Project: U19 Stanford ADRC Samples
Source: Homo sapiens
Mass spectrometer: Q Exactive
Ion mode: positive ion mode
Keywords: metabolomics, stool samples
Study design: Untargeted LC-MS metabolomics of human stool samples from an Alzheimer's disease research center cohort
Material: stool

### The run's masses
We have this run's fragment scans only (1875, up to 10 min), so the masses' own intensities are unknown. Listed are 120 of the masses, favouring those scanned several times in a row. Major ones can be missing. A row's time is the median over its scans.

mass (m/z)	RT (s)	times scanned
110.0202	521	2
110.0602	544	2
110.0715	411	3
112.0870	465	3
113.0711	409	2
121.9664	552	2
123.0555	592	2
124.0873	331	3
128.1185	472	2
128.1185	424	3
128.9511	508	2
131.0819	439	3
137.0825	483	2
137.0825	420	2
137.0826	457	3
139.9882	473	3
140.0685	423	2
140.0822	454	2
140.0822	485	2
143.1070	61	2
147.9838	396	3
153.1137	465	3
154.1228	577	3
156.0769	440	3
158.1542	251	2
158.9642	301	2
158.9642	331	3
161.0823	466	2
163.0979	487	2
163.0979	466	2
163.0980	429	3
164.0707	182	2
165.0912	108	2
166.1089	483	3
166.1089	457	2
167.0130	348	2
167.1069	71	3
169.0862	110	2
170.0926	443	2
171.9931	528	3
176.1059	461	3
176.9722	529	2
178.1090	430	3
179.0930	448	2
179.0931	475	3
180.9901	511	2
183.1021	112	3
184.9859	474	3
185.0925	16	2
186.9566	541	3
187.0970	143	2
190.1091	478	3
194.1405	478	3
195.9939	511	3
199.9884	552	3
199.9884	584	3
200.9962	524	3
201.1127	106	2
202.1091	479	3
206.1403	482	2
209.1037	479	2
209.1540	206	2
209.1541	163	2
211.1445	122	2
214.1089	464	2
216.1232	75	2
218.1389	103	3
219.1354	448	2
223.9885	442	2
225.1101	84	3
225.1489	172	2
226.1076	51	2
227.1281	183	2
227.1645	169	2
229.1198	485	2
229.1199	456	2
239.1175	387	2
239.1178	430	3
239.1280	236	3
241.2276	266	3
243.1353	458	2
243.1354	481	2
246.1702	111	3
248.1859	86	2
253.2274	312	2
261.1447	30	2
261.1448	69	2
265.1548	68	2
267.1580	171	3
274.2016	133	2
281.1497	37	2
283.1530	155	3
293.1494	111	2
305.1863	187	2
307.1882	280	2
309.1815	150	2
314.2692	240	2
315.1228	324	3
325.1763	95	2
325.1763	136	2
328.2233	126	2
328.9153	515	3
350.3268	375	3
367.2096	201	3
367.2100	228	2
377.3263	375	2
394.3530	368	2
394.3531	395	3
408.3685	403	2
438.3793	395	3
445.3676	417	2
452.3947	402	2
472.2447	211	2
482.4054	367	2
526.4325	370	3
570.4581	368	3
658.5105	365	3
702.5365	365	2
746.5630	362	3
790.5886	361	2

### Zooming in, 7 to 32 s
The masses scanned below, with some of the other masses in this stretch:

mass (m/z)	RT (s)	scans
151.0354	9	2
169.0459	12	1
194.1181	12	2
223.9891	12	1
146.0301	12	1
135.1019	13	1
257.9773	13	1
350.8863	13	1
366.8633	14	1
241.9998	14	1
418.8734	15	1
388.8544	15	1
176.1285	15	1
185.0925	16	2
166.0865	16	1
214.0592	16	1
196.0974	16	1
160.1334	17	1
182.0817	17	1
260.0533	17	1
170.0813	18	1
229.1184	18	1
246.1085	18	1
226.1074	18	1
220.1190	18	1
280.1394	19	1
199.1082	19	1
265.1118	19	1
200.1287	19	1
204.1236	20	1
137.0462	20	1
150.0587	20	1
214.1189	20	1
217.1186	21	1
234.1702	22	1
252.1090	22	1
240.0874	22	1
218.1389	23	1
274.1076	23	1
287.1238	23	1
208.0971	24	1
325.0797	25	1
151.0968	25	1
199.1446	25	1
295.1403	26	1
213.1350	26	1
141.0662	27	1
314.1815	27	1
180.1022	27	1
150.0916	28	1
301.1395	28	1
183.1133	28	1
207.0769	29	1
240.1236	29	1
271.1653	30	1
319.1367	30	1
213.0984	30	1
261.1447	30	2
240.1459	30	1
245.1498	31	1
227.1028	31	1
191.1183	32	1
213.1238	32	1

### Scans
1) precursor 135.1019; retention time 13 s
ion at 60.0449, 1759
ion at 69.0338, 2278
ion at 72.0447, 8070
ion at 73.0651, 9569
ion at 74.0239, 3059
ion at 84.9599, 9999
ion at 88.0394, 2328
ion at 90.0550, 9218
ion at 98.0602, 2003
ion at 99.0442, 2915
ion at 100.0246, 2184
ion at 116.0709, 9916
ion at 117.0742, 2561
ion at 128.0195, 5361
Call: By mass alone: 90.0550 C3H8NO2+, 73.0651 C4H9O+, 60.0449 C2H6NO+. No confident formula. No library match.

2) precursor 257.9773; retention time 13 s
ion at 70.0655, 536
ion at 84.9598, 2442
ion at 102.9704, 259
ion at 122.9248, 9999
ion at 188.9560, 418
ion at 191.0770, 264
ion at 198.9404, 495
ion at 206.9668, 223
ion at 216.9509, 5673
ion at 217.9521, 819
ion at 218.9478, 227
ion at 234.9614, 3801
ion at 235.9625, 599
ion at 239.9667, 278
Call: Reads as inorganic or metal-containing ion. A better scan would help confirm this.

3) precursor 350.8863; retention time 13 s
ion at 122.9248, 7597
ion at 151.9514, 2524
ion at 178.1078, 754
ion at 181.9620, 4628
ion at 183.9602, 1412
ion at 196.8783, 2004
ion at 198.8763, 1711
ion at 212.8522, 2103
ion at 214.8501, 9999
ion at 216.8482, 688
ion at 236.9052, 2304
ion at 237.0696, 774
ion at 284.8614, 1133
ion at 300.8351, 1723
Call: Reads as inorganic or metal-containing ion.

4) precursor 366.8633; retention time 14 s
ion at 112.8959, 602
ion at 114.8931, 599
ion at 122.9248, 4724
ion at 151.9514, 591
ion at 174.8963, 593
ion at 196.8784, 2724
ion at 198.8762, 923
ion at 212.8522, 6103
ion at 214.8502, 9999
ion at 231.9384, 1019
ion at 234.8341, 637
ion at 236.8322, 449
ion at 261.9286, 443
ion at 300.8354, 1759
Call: Reads as inorganic or metal-containing ion.

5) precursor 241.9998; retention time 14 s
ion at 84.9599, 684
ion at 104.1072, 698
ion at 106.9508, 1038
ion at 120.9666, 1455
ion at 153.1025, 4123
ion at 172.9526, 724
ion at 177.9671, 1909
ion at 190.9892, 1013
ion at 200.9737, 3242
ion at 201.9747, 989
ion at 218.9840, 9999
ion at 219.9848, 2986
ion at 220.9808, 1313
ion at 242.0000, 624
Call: Reads as inorganic or metal-containing ion.

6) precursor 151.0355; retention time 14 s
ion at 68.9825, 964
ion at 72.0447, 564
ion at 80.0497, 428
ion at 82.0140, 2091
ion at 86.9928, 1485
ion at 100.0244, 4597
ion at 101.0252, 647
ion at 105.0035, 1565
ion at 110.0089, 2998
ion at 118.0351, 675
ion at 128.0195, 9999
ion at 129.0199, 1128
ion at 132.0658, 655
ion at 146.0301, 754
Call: Probably not a sample metabolite as such: magnesium adduct ion, MgC5H7N2O2+.

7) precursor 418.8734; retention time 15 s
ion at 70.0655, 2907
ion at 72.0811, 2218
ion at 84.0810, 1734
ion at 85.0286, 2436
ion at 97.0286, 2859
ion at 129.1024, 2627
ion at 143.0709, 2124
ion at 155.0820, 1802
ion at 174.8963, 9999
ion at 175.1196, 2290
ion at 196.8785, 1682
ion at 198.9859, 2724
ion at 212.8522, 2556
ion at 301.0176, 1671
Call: By mass alone: 155.0820 C7H11N2O2+, 143.0709 C7H11O3+, 129.1024 C6H13N2O+, 97.0286 C5H5O2+, 85.0286 C4H5O2+, 84.0810 C5H10N+, 72.0811 C4H10N+, 70.0655 C4H8N+. No confident formula. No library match.

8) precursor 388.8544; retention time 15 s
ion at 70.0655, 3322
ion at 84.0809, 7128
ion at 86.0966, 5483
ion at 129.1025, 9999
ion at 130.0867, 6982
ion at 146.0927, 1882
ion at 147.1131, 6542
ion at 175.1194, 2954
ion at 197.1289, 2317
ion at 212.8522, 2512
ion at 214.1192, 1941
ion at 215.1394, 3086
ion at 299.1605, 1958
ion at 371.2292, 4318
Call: By mass alone: 147.1131 C6H15N2O2+, 146.0927 C5H12N3O2+, 130.0867 C6H12NO2+, 129.1025 C6H13N2O+, 86.0966 C5H12N+, 84.0809 C5H10N+, 70.0655 C4H8N+. No confident formula. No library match.

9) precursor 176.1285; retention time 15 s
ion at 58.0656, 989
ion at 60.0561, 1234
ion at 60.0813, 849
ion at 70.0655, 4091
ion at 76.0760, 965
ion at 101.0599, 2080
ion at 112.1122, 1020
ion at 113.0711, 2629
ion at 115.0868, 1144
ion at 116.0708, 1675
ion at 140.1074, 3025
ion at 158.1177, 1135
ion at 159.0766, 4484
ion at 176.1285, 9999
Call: Ion C8H18NO3+, likely [M+H]+ of C8H17NO3; structure open.
Candidates for C8H17NO3 [M+H]+, with the chance of each: 24% 5-(2-hydroxypropylamino)pentanoic acid, CC(O)CNCCCCC(=O)O; 4% 5-(3-hydroxypropylamino)pentanoic acid, O=C(O)CCCCNCCCO; 72% something else
Annotated peaks: 176.1285 precursor; 158.1177 C8H16NO2+ loss of H2O; 140.1074 C8H14NO+ loss of 2 H2O; 116.0708 C5H10NO2+ loss of C3H8O; 112.1122 C7H14N+ loss of CH2O2 + H2O; 101.0599 C5H9O2+ loss of C3H9NO; 76.0760 C3H10NO+; 70.0655 C4H8N+; 60.0813 C3H10N+; 58.0656 C3H8N+

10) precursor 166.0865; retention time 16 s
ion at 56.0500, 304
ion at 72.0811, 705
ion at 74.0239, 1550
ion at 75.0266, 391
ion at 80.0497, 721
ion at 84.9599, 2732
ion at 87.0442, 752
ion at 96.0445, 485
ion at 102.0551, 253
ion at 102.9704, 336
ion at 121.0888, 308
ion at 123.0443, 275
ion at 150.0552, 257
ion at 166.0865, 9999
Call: The ion is C9H12NO2+. A better scan would help confirm this.
Annotated peaks: 166.0865 precursor; 150.0552 C8H8NO2+ loss of CH4; 123.0443 C7H7O2+ loss of C2H5N; 121.0888 C8H11N+•; 102.0551 C4H8NO2+ loss of C5H4; 96.0445 C5H6NO+ loss of C4H6O; 87.0442 C4H7O2+ loss of C5H5N; 80.0497 C5H6N+ loss of C4H6O2; 74.0239 C2H4NO2+ loss of C7H8; 56.0500 C3H6N+

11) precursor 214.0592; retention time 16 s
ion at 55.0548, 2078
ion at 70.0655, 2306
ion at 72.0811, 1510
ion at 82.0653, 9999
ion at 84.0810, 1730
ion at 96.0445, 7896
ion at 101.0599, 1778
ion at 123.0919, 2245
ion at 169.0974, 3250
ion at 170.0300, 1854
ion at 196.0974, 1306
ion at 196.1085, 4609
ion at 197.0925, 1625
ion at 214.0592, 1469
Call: Best ion formula, uncertain: C6H13KN3O3+. A better scan would help confirm this.
Candidates for C6H13N3O3 [M+K]+, with the chance of each: 18% Citrulline, NC(=O)NCCCC(N)C(=O)O; 82% something else
Annotated peaks: 214.0592 precursor; 101.0599 C5H9O2+; 96.0445 C5H6NO+; 84.0810 C5H10N+; 82.0653 C5H8N+; 72.0811 C4H10N+; 70.0655 C4H8N+; 55.0548 C4H7+

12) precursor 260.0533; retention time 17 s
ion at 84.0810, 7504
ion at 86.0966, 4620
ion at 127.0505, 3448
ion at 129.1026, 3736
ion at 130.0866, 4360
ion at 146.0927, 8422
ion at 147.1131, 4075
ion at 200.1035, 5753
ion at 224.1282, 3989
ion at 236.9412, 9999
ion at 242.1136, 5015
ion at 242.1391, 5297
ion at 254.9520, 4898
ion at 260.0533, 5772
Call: Best ion formula, uncertain: C6H15NO8P+. A better scan would help confirm this.

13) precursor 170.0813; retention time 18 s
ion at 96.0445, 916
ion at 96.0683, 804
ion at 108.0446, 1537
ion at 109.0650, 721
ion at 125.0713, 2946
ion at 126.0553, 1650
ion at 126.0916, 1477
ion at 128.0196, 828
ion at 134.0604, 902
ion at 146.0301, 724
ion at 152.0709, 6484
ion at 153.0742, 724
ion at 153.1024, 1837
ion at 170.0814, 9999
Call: Ion C8H12NO3+, likely [M+H]+ of C8H11NO3; structure open.
Annotated peaks: 170.0814 precursor; 152.0709 C8H10NO2+ loss of H2O; 134.0604 C8H8NO+ loss of 2 H2O; 126.0916 C7H12NO+ loss of CO2; 126.0553 C6H8NO2+ loss of C2H4O; 109.0650 C7H9O+ loss of CH3NO2; 108.0446 C6H6NO+ loss of C2H6O2; 96.0445 C5H6NO+ loss of C3H6O2

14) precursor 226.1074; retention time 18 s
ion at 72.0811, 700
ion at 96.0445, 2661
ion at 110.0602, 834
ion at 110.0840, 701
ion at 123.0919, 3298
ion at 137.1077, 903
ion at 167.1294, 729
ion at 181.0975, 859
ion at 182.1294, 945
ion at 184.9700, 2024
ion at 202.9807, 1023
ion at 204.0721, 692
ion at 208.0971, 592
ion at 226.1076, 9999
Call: The ion is C11H16NO4+. A better scan would help confirm this.

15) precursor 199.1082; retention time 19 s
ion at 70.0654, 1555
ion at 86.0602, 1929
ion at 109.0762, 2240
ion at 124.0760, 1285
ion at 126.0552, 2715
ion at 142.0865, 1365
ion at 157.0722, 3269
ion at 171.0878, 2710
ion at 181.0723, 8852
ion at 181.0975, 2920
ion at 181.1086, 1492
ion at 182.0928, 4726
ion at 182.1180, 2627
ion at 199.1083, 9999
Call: Best ion formula, uncertain: C9H15N2O3+. A better scan would help confirm this.

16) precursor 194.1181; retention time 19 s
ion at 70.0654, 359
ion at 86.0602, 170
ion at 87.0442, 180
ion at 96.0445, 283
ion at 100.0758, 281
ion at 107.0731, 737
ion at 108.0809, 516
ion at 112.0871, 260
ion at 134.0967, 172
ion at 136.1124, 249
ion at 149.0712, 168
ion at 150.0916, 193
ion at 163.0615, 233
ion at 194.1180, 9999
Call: Ion C11H16NO2+, likely [M+H]+ of C11H15NO2; structure open.
Annotated peaks: 194.1180 precursor; 150.0916 C9H12NO+ loss of C2H4O; 136.1124 C9H14N+ loss of C2H2O2; 134.0967 C9H12N+ loss of C2H4O2; 108.0809 C7H10N+ loss of C4H6O2; 107.0731 C7H9N+•; 100.0758 C5H10NO+ loss of C6H6O; 96.0445 C5H6NO+ loss of C6H10O; 87.0442 C4H7O2+; 86.0602 C4H8NO+; 70.0654 C4H8N+

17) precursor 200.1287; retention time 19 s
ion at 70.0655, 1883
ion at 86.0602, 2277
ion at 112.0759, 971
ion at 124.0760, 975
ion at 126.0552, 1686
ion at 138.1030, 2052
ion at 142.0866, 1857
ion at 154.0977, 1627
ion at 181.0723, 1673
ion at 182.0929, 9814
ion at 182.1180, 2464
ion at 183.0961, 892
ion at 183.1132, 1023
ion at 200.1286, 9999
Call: Ion C10H18NO3+, likely [M+H]+ of C10H17NO3; structure open.

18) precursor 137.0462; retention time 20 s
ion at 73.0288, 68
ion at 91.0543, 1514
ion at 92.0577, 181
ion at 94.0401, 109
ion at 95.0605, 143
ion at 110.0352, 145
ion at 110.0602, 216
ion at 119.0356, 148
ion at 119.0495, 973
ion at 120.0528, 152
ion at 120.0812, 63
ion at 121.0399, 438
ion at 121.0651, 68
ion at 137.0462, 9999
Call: The ion is C5H5N4O+.

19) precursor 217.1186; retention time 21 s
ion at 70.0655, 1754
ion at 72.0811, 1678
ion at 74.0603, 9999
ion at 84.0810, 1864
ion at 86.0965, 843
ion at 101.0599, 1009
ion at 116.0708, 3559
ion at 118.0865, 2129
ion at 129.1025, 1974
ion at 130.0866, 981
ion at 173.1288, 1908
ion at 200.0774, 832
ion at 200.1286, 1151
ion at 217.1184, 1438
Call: [M+H]+ of C9H16N2O4; a weak lead is H-thr-pro-oh, CC(O)C(N)C(=O)N1CCCC1C(=O)O or something close to it. Likely class: Carboxylic acids and derivatives.
Annotated peaks: 217.1184 precursor; 173.1288 C8H17N2O2+ loss of CO2; 130.0866 C6H12NO2+ loss of C3H5NO2; 129.1025 C6H13N2O+ loss of C3H4O3; 118.0865 C5H12NO2+ loss of C4H5NO2; 116.0708 C5H10NO2+; 101.0599 C5H9O2+; 86.0965 C5H12N+; 84.0810 C5H10N+; 74.0603 C3H8NO+; 72.0811 C4H10N+; 70.0655 C4H8N+

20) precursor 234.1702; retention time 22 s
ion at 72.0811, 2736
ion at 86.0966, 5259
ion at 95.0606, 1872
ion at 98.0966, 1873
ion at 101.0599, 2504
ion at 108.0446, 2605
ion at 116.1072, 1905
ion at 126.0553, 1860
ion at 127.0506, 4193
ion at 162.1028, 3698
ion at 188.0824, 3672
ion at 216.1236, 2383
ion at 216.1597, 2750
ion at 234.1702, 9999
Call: Best ion formula, uncertain: C11H24NO4+.
Annotated peaks: 234.1702 precursor; 216.1597 C11H22NO3+ loss of H2O; 126.0553 C6H8NO2+; 116.1072 C6H14NO+; 108.0446 C6H6NO+; 101.0599 C5H9O2+; 98.0966 C6H12N+; 86.0966 C5H12N+; 72.0811 C4H10N+

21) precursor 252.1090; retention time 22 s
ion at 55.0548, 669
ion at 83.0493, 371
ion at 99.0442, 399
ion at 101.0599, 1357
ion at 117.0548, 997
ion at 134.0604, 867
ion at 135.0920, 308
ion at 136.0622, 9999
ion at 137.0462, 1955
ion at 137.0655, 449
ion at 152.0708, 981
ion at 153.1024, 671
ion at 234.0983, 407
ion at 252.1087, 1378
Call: [M+H]+ of C10H13N5O3; best candidate, uncertain: Deoxyadenosine, Nc1ncnc2c1ncn2C1CC(O)C(CO)O1.
Candidates for C10H13N5O3 [M+H]+, with the chance of each: 61% Deoxyadenosine, Nc1ncnc2c1ncn2C1CC(O)C(CO)O1; 8% cordycepin, Nc1ncnc2c1ncn2C1OC(CO)CC1O; 4% 5'-deoxyadenosine, CC1OC(n2cnc3c(N)ncnc32)C(O)C1O; 3% 9-[5-(hydroperoxymethyl)oxolan-2-yl]purin-6-amine, Nc1ncnc2c1ncn2C1CCC(COO)O1; 24% something else
Annotated peaks: 252.1087 precursor; 234.0983 C10H12N5O2+ loss of H2O; 153.1024 C8H13N2O+ loss of C2HN3O2; 152.0708 C8H10NO2+; 137.0462 C5H5N4O+; 136.0622 C5H6N5+; 134.0604 C8H8NO+; 117.0548 C5H9O3+; 101.0599 C5H9O2+; 55.0548 C4H7+

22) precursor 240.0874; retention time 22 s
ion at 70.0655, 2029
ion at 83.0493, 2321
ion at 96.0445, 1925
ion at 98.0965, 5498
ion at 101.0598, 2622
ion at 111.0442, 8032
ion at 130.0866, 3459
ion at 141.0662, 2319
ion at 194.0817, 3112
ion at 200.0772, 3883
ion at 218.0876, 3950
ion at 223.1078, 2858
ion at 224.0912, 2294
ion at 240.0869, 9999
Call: Ion C11H14NO5+, likely [M+H]+ of C11H13NO5; structure open.

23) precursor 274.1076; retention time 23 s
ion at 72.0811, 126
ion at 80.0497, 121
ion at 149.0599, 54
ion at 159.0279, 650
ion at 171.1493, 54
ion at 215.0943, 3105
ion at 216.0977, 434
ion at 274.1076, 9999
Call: Tentative formulas, best first: C15H16NO4+ 0.75. If right, neutral C15H15NO4, [M+H]+. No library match.

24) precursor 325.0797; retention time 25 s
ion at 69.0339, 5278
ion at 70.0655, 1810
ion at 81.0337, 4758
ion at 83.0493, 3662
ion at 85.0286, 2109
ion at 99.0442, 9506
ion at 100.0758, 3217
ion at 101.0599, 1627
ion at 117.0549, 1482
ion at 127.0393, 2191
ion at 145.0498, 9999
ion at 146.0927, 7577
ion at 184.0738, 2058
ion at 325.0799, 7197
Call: By mass alone: 146.0927 C5H12N3O2+, 145.0498 C6H9O4+, 127.0393 C6H7O3+, 117.0549 C5H9O3+, 101.0599 C5H9O2+, 100.0758 C5H10NO+, 99.0442 C5H7O2+, 85.0286 C4H5O2+, 83.0493 C5H7O+, 81.0337 C5H5O+, 70.0655 C4H8N+, 69.0339 C4H5O+. No confident formula. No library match.

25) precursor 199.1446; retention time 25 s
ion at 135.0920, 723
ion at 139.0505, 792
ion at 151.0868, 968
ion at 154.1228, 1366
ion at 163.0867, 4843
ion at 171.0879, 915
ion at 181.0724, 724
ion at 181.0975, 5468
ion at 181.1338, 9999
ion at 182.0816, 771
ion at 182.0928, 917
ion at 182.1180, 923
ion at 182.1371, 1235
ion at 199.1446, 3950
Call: Ion C10H19N2O2+, likely [M+H]+ of C10H18N2O2; structure open.

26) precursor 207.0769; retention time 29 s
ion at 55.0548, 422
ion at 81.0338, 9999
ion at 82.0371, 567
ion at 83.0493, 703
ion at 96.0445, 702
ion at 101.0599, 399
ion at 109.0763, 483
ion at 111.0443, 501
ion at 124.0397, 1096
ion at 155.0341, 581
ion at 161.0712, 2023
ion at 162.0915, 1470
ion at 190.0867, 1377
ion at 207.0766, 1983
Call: Ion C10H11N2O3+, likely [M+H]+ of C10H10N2O3; structure open.
Annotated peaks: 207.0766 precursor; 161.0712 C9H9N2O+ loss of CH2O2; 124.0397 C6H6NO2+ loss of C4H5NO; 111.0443 C6H7O2+ loss of C4H4N2O; 109.0763 C6H9N2+ loss of C4H2O3; 96.0445 C5H6NO+; 83.0493 C5H7O+; 81.0338 C5H5O+; 55.0548 C4H7+

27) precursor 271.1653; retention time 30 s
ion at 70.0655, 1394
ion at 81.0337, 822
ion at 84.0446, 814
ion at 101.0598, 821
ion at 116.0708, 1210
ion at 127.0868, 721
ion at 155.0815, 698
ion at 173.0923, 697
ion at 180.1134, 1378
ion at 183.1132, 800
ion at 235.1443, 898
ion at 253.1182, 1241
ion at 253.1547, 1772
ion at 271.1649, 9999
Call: Best ion formula, uncertain: C13H23N2O4+. Another ion of the same compound would help confirm this.
Annotated peaks: 271.1649 precursor; 253.1547 C13H21N2O3+ loss of H2O; 235.1443 C13H19N2O2+ loss of 2 H2O; 183.1132 C9H15N2O2+ loss of C4H8O2; 173.0923 C7H13N2O3+ loss of C6H10O; 155.0815 C7H11N2O2+; 127.0868 C6H11N2O+; 116.0708 C5H10NO2+; 101.0598 C5H9O2+; 84.0446 C4H6NO+; 81.0337 C5H5O+; 70.0655 C4H8N+

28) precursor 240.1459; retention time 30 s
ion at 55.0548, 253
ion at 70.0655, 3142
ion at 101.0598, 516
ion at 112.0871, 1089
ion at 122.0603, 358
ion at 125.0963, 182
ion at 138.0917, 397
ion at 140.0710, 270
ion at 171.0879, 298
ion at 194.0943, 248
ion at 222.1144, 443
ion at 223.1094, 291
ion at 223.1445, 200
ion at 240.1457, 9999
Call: Tentative formulas, best first: C10H18N5O2+ 0.77. Assuming C10H18N5O2+: assigned product ions: 171.0879 C6H11N4O2+, 140.0710 C7H10NO2+, 138.0917 C8H12NO+, 122.0603 C7H8NO+, 112.0871 C5H10N3+, 101.0598 C5H9O2+, 70.0655 C4H8N+, 55.0548 C4H7+. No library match.

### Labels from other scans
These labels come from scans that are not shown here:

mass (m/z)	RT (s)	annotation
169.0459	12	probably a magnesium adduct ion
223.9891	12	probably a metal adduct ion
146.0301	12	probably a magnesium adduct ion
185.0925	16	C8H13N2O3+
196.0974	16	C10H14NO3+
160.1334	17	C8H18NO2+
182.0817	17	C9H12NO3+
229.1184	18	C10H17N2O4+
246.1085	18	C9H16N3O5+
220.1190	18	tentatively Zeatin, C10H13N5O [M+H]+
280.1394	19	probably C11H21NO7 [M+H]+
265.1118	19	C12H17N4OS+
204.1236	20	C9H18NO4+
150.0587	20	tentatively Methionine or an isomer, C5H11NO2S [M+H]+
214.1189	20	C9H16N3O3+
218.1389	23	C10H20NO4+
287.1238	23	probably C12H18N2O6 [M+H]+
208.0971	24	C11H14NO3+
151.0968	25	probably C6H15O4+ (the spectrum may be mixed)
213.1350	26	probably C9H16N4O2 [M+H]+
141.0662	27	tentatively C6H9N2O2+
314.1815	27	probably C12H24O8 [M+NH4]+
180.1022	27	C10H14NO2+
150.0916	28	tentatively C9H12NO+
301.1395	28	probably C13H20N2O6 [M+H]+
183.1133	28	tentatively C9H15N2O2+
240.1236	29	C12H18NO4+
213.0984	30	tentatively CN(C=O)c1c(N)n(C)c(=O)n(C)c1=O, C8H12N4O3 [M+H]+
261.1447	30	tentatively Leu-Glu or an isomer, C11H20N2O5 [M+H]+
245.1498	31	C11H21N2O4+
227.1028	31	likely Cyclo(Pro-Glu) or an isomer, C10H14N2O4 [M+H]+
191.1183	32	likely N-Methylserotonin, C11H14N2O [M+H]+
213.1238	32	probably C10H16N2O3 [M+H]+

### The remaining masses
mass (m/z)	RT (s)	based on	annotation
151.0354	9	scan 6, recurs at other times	probably a magnesium adduct ion (perhaps background, or a peak's tail)
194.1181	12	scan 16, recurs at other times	probably C11H15NO2 [M+H]+ (perhaps background, or a peak's tail)
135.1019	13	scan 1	unknown
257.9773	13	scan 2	probably an inorganic or metal-containing ion
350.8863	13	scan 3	probably an inorganic or metal-containing ion
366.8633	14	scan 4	probably an inorganic or metal-containing ion
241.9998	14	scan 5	probably an inorganic or metal-containing ion
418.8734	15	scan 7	unknown
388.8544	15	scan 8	unknown
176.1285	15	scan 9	probably C8H17NO3 [M+H]+
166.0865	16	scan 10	probably C9H12NO2+
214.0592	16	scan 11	tentatively C6H13KN3O3+
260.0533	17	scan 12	tentatively C6H15NO8P+
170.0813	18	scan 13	probably C8H11NO3 [M+H]+
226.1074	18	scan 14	probably C11H16NO4+
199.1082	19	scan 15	tentatively C9H15N2O3+
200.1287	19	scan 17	probably C10H17NO3 [M+H]+
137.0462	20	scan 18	probably C5H5N4O+
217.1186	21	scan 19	tentatively H-thr-pro-oh or an isomer, C9H16N2O4 [M+H]+
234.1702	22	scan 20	tentatively C11H24NO4+
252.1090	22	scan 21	tentatively Deoxyadenosine, C10H13N5O3 [M+H]+
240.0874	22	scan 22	probably C11H13NO5 [M+H]+
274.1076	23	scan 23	unknown
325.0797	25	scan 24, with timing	probably [M+K]+ of the molecule that gives 287.1238 (C12H18N2O6)
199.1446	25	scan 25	probably C10H18N2O2 [M+H]+
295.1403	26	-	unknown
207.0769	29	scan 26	probably C10H10N2O3 [M+H]+
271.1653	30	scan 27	tentatively C13H23N2O4+
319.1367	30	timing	probably [M+Na]+ of the molecule that gives 314.1815 (C12H24O8)
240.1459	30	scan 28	unknown

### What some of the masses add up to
- At 23 s, 2 masses probably come from one molecule, C12H18N2O6: 287.1238 [M+H]+ and 325.0797 [M+K]+.
- At 27 s, 2 masses probably come from one molecule, C12H24O8: 314.1815 [M+NH4]+ and 319.1367 [M+Na]+.